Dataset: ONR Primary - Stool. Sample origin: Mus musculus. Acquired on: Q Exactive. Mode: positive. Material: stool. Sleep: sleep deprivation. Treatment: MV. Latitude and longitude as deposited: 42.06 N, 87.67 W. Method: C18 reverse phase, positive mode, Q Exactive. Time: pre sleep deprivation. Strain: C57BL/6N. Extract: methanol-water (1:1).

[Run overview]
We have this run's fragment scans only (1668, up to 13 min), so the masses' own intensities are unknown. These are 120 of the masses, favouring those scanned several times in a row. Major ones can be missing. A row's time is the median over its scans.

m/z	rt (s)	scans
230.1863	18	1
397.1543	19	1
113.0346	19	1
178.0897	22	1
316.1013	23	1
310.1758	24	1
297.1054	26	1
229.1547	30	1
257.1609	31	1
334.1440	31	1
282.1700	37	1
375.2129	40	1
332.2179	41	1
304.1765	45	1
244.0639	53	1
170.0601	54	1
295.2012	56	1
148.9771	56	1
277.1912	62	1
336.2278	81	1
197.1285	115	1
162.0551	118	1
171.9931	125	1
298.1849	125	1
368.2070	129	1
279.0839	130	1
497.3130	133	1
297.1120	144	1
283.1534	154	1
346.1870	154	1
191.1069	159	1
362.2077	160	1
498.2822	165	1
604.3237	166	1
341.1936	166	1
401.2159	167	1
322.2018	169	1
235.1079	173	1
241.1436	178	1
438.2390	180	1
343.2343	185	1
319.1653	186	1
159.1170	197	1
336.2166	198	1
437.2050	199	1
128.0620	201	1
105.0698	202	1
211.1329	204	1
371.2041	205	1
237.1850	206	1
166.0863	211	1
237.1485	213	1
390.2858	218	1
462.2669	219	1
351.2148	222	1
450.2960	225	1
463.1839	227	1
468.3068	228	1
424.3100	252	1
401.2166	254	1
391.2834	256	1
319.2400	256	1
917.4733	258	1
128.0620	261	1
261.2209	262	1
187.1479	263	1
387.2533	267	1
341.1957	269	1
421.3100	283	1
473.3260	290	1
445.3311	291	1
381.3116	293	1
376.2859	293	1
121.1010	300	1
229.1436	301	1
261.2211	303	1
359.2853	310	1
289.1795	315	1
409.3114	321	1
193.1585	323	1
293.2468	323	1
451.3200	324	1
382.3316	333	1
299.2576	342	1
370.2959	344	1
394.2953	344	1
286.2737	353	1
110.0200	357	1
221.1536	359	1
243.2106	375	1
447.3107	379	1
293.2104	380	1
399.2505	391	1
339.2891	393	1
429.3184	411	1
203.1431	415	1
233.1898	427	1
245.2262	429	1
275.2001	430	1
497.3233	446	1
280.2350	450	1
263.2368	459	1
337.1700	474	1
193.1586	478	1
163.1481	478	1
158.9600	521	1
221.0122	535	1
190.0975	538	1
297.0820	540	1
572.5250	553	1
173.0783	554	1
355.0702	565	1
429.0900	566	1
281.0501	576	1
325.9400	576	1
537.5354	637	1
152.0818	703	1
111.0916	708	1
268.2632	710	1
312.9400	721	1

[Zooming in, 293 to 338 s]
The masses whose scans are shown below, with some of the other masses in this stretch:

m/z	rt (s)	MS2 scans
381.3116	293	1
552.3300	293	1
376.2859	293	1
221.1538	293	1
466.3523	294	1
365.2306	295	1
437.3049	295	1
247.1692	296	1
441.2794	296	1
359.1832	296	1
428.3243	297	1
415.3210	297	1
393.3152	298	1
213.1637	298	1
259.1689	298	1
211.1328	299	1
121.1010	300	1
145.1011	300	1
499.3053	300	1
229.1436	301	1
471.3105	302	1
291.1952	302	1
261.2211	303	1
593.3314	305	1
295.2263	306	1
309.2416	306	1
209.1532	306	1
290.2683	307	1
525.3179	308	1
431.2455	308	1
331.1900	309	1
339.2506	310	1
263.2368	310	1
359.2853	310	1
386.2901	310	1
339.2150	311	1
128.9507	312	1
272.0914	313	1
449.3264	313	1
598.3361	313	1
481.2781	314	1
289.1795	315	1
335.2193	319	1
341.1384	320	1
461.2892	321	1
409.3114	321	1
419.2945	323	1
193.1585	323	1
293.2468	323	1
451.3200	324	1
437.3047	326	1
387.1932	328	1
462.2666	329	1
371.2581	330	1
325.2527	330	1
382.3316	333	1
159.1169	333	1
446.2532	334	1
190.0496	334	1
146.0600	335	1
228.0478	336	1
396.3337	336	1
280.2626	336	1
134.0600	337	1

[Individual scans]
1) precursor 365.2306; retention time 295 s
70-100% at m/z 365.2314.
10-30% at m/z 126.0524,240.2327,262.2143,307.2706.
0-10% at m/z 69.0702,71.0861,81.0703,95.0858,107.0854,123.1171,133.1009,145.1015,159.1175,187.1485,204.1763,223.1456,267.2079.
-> Small ions: 159.1175 C12H15+, 145.1015 C11H13+, 133.1009 C10H13+, 123.1171 C9H15+, 107.0854 C8H11+, 95.0858 C7H11+, 81.0703 C6H9+, 71.0861 C5H11+, 69.0702 C5H9+. Formula: undetermined. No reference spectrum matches.

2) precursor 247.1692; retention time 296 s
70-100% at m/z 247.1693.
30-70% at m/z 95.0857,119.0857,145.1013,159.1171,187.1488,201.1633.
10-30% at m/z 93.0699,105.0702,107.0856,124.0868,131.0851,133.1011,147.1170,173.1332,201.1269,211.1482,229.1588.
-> The ion at 124.0868 would be the monomer if this is a proton-bound dimer. Losses from the precursor: H2O to 229.1588, 2 H2O to 211.1482, CH2O2 to 201.1633, C2H4O2 to 187.1488. Small ions: 173.1332 C13H17+, 159.1171 C12H15+, 147.1170 C11H15+, 145.1013 C11H13+, 133.1011 C10H13+, 131.0851 C10H11+, 119.0857 C9H11+, 107.0856 C8H11+, 105.0702 C8H9+, 95.0857 C7H11+, 93.0699 C7H9+. Formula: undetermined. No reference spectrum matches.

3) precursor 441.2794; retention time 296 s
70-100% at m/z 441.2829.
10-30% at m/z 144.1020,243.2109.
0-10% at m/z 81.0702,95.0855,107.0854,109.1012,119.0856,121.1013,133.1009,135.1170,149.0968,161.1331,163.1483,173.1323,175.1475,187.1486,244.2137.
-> Ion formula probably C20H43NO7P+. What was isolated is the M+1 isotope of that ion.

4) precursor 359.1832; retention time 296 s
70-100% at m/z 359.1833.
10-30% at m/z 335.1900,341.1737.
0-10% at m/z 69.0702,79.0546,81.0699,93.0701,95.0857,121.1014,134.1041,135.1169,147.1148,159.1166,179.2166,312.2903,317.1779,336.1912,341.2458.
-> C19H28NaO5+; most likely C19H28O5 as [M+Na]+. No structure assigned.
Assigned peaks: 69.0702 = C5H9+ | 79.0546 = C6H7+ | 81.0699 = C6H9+ | 93.0701 = C7H9+ | 95.0857 = C7H11+ | 121.1014 = C9H13+ | 135.1169 = C10H15+ | 159.1166 = C12H15+ | 341.1737 = C19H26NaO4+ (H2O lost) | 359.1833 = C19H28NaO5+ (precursor)

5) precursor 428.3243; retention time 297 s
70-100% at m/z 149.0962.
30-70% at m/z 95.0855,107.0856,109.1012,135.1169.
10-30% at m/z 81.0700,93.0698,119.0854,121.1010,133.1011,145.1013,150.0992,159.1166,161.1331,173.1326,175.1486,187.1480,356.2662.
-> Ion formula probably C28H43O3+. What was isolated is the M+1 isotope of that ion.

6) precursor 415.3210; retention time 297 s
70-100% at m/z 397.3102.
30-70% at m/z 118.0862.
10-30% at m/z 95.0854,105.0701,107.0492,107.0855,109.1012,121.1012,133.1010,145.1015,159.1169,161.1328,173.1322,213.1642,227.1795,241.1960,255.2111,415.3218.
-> Likely trihydroxycholestanoic acid, CC(CCCC(C)C1CCC2C3C(O)CC4CC(O)CCC4(C)C3CC(O)C12C)C(=O)O or a close isomer (C27H46O5, [M+H-2H2O]+).
Assigned peaks: 95.0854 = C7H11+ | 105.0701 = C8H9+ | 107.0492 = C7H7O+ | 107.0855 = C8H11+ | 109.1012 = C8H13+ | 121.1012 = C9H13+ | 133.1010 = C10H13+ | 145.1015 = C11H13+ | 159.1169 = C12H15+ | 161.1328 = C12H17+ | 173.1322 = C13H17+ | 213.1642 = C16H21+ | 227.1795 = C17H23+ (C10H20O3 lost) | 241.1960 = C18H25+ (C9H18O3 lost) | 255.2111 = C19H27+ (C8H16O3 lost) | 397.3102 = C27H41O2+ (H2O lost) | 415.3218 = C27H43O3+ (precursor)
Possible structures for C27H46O5 [M+H-2H2O]+ (probability): trihydroxycholestanoic acid, CC(CCCC(C)C1CCC2C3C(O)CC4CC(O)CCC4(C)C3CC(O)C12C)C(=O)O: 20% | CC(CCCC(C)C1CC(O)C2C3C(O)CC4CC(O)CCC4(C)C3CCC12C)C(=O)O: 6% | CCC1C(O)C2C(CC(O)C3(C)C(C(C)CC(C)C(=O)O)CCC23)C2(C)CCC(O)CC12: 4% | not listed: 70%

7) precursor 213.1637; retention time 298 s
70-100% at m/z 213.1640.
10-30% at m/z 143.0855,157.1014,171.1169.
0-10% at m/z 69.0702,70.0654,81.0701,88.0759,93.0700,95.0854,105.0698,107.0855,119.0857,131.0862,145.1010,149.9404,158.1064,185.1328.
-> Losses from the precursor: C2H4 to 185.1328, C3H6 to 171.1169, C4H8 to 157.1014, C5H8 to 145.1010. Small ions: 171.1169 C13H15+, 157.1014 C12H13+, 145.1010 C11H13+, 143.0855 C11H11+, 131.0862 C10H11+, 119.0857 C9H11+, 107.0855 C8H11+, 105.0698 C8H9+, 95.0854 C7H11+, 93.0700 C7H9+, 81.0701 C6H9+, 69.0702 C5H9+. Formula: undetermined. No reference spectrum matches.

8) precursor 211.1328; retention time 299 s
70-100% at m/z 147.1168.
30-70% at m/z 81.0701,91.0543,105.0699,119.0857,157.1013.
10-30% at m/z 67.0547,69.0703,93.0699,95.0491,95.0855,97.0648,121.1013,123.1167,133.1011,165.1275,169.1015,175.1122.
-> Tentatively the lipid FA 12:2;O2 (C12H20O4, [M+H-H2O]+).
Assigned peaks: 67.0547 = C5H7+ (C7H12O3 lost) | 69.0703 = C5H9+ (C7H10O3 lost) | 81.0701 = C6H9+ (C6H10O3 lost) | 91.0543 = C7H7+ (C5H12O3 lost) | 93.0699 = C7H9+ (C5H10O3 lost) | 95.0491 = C6H7O+ (C6H12O2 lost) | 95.0855 = C7H11+ (C5H8O3 lost) | 97.0648 = C6H9O+ (C6H10O2 lost) | 105.0699 = C8H9+ (C4H10O3 lost) | 119.0857 = C9H11+ (C3H8O3 lost) | 121.1013 = C9H13+ (C3H6O3 lost) | 123.1167 = C9H15+ (C3H4O3 lost) | 133.1011 = C10H13+ (C2H6O3 lost) | 147.1168 = C11H15+ (CH2O2 + H2O lost) | 157.1013 = C12H13+ (3 H2O lost) | 165.1275 = C11H17O+ (CH2O2 lost) | 175.1122 = C12H15O+ (2 H2O lost)

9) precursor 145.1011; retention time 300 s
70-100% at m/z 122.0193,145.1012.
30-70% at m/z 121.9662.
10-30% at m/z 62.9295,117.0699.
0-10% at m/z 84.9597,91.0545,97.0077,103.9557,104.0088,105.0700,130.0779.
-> The ion is C11H13+. This scan alone may not settle the call. Much of the strong signal is not assigned to this ion.

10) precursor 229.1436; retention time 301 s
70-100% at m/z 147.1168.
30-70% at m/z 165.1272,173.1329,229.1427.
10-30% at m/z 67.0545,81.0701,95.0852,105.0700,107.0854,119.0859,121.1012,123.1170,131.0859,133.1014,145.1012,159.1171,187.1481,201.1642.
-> Probably FA 12:2;O2, C12H20O4, as [M+H]+.
Assigned peaks: 67.0545 = C5H7+ (C7H14O4 lost) | 81.0701 = C6H9+ (C6H12O4 lost) | 95.0852 = C7H11+ (C5H10O4 lost) | 105.0700 = C8H9+ | 107.0854 = C8H11+ (C4H10O4 lost) | 119.0859 = C9H11+ | 121.1012 = C9H13+ (C3H8O4 lost) | 123.1170 = C9H15+ (C3H6O4 lost) | 131.0859 = C10H11+ | 133.1014 = C10H13+ | 145.1012 = C11H13+ | 147.1168 = C11H15+ | 165.1272 = C11H17O+ (CH2O2 + H2O lost) | 229.1427 = C12H21O4+ (precursor)

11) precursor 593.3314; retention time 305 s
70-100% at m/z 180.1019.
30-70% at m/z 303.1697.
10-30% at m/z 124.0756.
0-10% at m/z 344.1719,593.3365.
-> [M+H]+ of C33H44N4O6, probably Urobilinogen, CCC1=C(C)C(Cc2[nH]c(Cc3[nH]c(CC4NC(=O)C(C)=C4CC)c(C)c3CCC(=O)O)c(CCC(=O)O)c2C)NC1=O.
Assigned peaks: 124.0756 = C7H10NO+ | 180.1019 = C10H14NO2+ | 303.1697 = C17H23N2O3+ | 593.3365 = C33H45N4O6+ (precursor)
Possible structures for C33H44N4O6 [M+H]+ (probability): Urobilinogen, CCC1=C(C)C(Cc2[nH]c(Cc3[nH]c(CC4NC(=O)C(C)=C4CC)c(C)c3CCC(=O)O)c(CCC(=O)O)c2C)NC1=O: 70% | CCC1=C(C)C(Cc2[nH]c(Cc3[nH]c(CC4NC(=O)C(CC)=C4C)c(C)c3CCC(=O)O)c(CCC(=O)O)c2C)NC1=O: 6% | not listed: 24%

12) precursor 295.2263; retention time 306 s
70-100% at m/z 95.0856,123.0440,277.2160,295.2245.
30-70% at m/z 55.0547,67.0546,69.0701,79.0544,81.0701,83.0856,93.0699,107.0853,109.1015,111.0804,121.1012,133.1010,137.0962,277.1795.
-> Losses from the precursor: H2O to 277.2160. Small ions: 137.0962 C9H13O+, 133.1010 C10H13+, 123.0440 C7H7O2+, 121.1012 C9H13+, 111.0804 C7H11O+, 109.1015 C8H13+, 107.0853 C8H11+, 95.0856 C7H11+, 93.0699 C7H9+, 83.0856 C6H11+, 81.0701 C6H9+, 79.0544 C6H7+, 69.0701 C5H9+, 67.0546 C5H7+, 55.0547 C4H7+. Formula: undetermined. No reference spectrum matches.

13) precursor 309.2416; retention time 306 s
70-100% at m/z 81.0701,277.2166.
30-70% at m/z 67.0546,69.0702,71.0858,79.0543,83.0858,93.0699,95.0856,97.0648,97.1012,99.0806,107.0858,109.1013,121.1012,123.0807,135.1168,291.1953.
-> Tentatively the lipid FA 18:3;O methyl ester (C19H32O3, [M+H]+).
Assigned peaks: 67.0546 = C5H7+ | 69.0702 = C5H9+ | 71.0858 = C5H11+ | 79.0543 = C6H7+ | 81.0701 = C6H9+ | 83.0858 = C6H11+ | 93.0699 = C7H9+ | 95.0856 = C7H11+ | 97.0648 = C6H9O+ | 97.1012 = C7H13+ | 99.0806 = C6H11O+ | 107.0858 = C8H11+ | 109.1013 = C8H13+ | 121.1012 = C9H13+ (C10H20O3 lost) | 123.0807 = C8H11O+ (C11H22O2 lost) | 135.1168 = C10H15+ (C9H18O3 lost) | 277.2166 = C18H29O2+ (CH4O lost)

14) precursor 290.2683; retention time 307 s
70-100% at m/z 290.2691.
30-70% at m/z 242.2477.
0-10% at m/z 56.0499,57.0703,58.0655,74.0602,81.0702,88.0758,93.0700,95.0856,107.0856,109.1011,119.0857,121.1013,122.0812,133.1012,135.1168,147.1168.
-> The ion is C16H36NO3+. This scan alone may not settle the call.
Assigned peaks: 56.0499 = C3H6N+ | 57.0703 = C4H9+ | 58.0655 = C3H8N+ | 74.0602 = C3H8NO+ | 81.0702 = C6H9+ | 88.0758 = C4H10NO+ | 93.0700 = C7H9+ | 95.0856 = C7H11+ | 107.0856 = C8H11+ | 109.1011 = C8H13+ | 119.0857 = C9H11+ | 121.1013 = C9H13+ | 122.0812 = C4H12NO3+ (C12H24 lost) | 133.1012 = C10H13+ | 135.1168 = C10H15+ | 147.1168 = C11H15+ | 242.2477 = C15H32NO+ (CH4O2 lost) | 290.2691 = C16H36NO3+ (precursor)

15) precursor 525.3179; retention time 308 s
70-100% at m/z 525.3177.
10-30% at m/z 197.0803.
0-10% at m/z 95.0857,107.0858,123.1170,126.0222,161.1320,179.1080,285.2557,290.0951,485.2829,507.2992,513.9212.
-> Ion formula probably C30H46NaO6+.
Assigned peaks: 95.0857 = C7H11+ | 107.0858 = C8H11+ | 123.1170 = C9H15+ | 161.1320 = C12H17+ | 197.0803 = C10H13O4+ | 525.3177 = C30H46NaO6+ (precursor)

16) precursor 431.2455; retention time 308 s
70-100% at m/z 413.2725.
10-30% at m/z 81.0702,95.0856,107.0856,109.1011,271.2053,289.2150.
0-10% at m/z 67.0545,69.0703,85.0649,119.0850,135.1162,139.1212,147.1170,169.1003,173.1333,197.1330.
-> Small ions: 173.1333 C13H17+, 147.1170 C11H15+, 135.1162 C10H15+, 119.0850 C9H11+, 109.1011 C8H13+, 107.0856 C8H11+, 95.0856 C7H11+, 85.0649 C5H9O+, 81.0702 C6H9+, 69.0703 C5H9+, 67.0545 C5H7+. Formula: undetermined. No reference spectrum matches.

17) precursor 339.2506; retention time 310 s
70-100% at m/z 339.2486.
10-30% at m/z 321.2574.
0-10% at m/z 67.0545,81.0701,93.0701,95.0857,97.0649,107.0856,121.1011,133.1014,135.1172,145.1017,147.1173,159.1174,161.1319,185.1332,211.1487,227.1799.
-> Small ions: 161.1319 C12H17+, 135.1172 C10H15+, 133.1014 C10H13+, 121.1011 C9H13+, 107.0856 C8H11+, 97.0649 C6H9O+, 95.0857 C7H11+, 93.0701 C7H9+, 81.0701 C6H9+, 67.0545 C5H7+. Formula: undetermined. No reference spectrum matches.

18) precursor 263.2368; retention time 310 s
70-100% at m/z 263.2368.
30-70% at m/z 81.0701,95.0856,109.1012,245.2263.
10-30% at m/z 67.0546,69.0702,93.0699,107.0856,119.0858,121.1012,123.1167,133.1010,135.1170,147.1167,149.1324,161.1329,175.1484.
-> The ion is C18H31O+. Class: Fatty Acyls.
Assigned peaks: 67.0546 = C5H7+ (C13H24O lost) | 69.0702 = C5H9+ (C13H22O lost) | 81.0701 = C6H9+ (C12H22O lost) | 93.0699 = C7H9+ (C11H22O lost) | 95.0856 = C7H11+ (C11H20O lost) | 107.0856 = C8H11+ (C10H20O lost) | 109.1012 = C8H13+ (C10H18O lost) | 119.0858 = C9H11+ (C9H20O lost) | 121.1012 = C9H13+ (C9H18O lost) | 123.1167 = C9H15+ (C9H16O lost) | 133.1010 = C10H13+ (C8H18O lost) | 135.1170 = C10H15+ (C8H16O lost) | 147.1167 = C11H15+ (C7H16O lost) | 149.1324 = C11H17+ (C7H14O lost) | 161.1329 = C12H17+ (C6H14O lost) | 175.1484 = C13H19+ (C5H12O lost) | 245.2263 = C18H29+ (H2O lost) | 263.2368 = C18H31O+ (precursor)

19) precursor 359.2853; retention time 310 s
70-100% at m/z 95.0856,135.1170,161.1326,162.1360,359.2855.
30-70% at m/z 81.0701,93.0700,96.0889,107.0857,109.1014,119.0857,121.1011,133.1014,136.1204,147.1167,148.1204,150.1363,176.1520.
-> Small ions: 147.1167 C11H15+, 135.1170 C10H15+, 133.1014 C10H13+, 121.1011 C9H13+, 119.0857 C9H11+, 109.1014 C8H13+, 107.0857 C8H11+, 95.0856 C7H11+, 93.0700 C7H9+, 81.0701 C6H9+. Formula: undetermined. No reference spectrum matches.

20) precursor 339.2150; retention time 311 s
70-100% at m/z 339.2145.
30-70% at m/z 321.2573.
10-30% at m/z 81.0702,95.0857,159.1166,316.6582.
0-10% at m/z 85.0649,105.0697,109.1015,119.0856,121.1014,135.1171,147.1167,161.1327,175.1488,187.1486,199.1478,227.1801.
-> Small ions: 161.1327 C12H17+, 159.1166 C12H15+, 147.1167 C11H15+, 135.1171 C10H15+, 121.1014 C9H13+, 119.0856 C9H11+, 109.1015 C8H13+, 105.0697 C8H9+, 95.0857 C7H11+, 85.0649 C5H9O+, 81.0702 C6H9+. Formula: undetermined. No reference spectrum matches.

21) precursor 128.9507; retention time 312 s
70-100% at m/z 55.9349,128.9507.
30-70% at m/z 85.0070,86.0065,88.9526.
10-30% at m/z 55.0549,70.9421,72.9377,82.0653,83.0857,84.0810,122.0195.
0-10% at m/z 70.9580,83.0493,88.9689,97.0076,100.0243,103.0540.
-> Likely inorganic or metal-containing ion.

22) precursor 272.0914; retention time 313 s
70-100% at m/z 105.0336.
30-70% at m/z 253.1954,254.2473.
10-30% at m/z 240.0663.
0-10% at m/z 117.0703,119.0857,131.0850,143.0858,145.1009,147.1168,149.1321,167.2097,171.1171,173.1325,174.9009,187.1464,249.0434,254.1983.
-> C15H14NO4+; most likely C15H13NO4 as [M+H]+. No structure assigned.
Assigned peaks: 105.0336 = C7H5O+ (C8H9NO3 lost) | 117.0703 = C9H9+ (C6H5NO4 lost) | 119.0857 = C9H11+ (C6H3NO4 lost) | 131.0850 = C10H11+ (C5H3NO4 lost) | 143.0858 = C11H11+ (C4H3NO4 lost) | 240.0663 = C14H10NO3+ (CH4O lost)
Possible structures for C15H13NO4 [M+H]+ (probability): methyl 3-benzamido-2-hydroxybenzoate, COC(=O)c1cccc(NC(=O)c2ccccc2)c1O: 4% | methyl 2-benzamido-5-hydroxybenzoate, COC(=O)c1cc(O)ccc1NC(=O)c1ccccc1: 3% | COC(=O)c1cc(NC(=O)c2ccccc2)ccc1O (in silico): 3% | not listed: 90%

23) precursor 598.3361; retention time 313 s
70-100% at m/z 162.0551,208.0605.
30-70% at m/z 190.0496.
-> Formula candidates: C27H53NO11P+, score 0.21. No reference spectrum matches.

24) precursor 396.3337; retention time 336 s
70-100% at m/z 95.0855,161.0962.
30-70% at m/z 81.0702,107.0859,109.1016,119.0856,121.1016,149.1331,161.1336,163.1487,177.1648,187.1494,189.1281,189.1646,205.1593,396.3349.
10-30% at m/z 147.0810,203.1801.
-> Ion formula probably C28H43O+. What was isolated is the M+1 isotope of that ion.

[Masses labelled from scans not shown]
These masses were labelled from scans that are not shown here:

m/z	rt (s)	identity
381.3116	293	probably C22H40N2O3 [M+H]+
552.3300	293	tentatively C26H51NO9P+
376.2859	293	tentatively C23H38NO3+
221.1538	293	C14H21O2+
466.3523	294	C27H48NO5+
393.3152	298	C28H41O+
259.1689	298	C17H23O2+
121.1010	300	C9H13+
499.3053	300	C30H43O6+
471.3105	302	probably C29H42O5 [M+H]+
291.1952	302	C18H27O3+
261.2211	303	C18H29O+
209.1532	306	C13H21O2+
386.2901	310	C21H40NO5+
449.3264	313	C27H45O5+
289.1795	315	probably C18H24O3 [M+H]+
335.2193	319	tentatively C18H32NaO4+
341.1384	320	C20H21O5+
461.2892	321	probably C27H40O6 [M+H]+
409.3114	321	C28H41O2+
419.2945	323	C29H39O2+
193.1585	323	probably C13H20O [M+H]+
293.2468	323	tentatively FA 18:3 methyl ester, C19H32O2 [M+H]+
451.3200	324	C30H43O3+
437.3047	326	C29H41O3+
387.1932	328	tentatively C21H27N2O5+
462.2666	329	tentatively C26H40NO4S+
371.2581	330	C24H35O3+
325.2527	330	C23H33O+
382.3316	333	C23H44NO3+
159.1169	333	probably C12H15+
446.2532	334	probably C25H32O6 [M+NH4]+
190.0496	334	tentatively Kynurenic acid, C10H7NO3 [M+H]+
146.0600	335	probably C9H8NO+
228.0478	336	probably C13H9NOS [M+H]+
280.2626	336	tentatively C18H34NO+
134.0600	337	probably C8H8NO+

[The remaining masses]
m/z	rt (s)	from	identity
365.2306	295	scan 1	unknown
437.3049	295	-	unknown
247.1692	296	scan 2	unknown
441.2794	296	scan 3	perhaps an isotope peak of C20H43NO7P+
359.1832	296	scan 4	probably C19H28O5 [M+Na]+
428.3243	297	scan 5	perhaps an isotope peak of C28H43O3+
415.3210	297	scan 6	likely trihydroxycholestanoic acid or an isomer, C27H46O5 [M+H-2H2O]+
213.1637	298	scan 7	unknown
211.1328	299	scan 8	tentatively FA 12:2;O2, C12H20O4 [M+H-H2O]+
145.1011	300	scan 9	probably C11H13+ (the spectrum may be mixed)
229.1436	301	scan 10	likely FA 12:2;O2, C12H20O4 [M+H]+
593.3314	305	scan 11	likely Urobilinogen, C33H44N4O6 [M+H]+
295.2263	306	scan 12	unknown
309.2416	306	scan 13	tentatively FA 18:3;O methyl ester, C19H32O3 [M+H]+
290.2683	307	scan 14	probably C16H36NO3+
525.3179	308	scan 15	tentatively C30H46NaO6+
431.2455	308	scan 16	unknown
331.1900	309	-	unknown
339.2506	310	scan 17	unknown
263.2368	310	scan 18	C18H31O+
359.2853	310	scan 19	unknown
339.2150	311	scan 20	unknown
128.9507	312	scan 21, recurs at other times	probably an inorganic or metal-containing ion (perhaps background, or a peak's tail)
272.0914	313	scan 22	probably C15H13NO4 [M+H]+
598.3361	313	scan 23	unknown
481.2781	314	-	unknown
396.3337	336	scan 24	perhaps an isotope peak of C28H43O+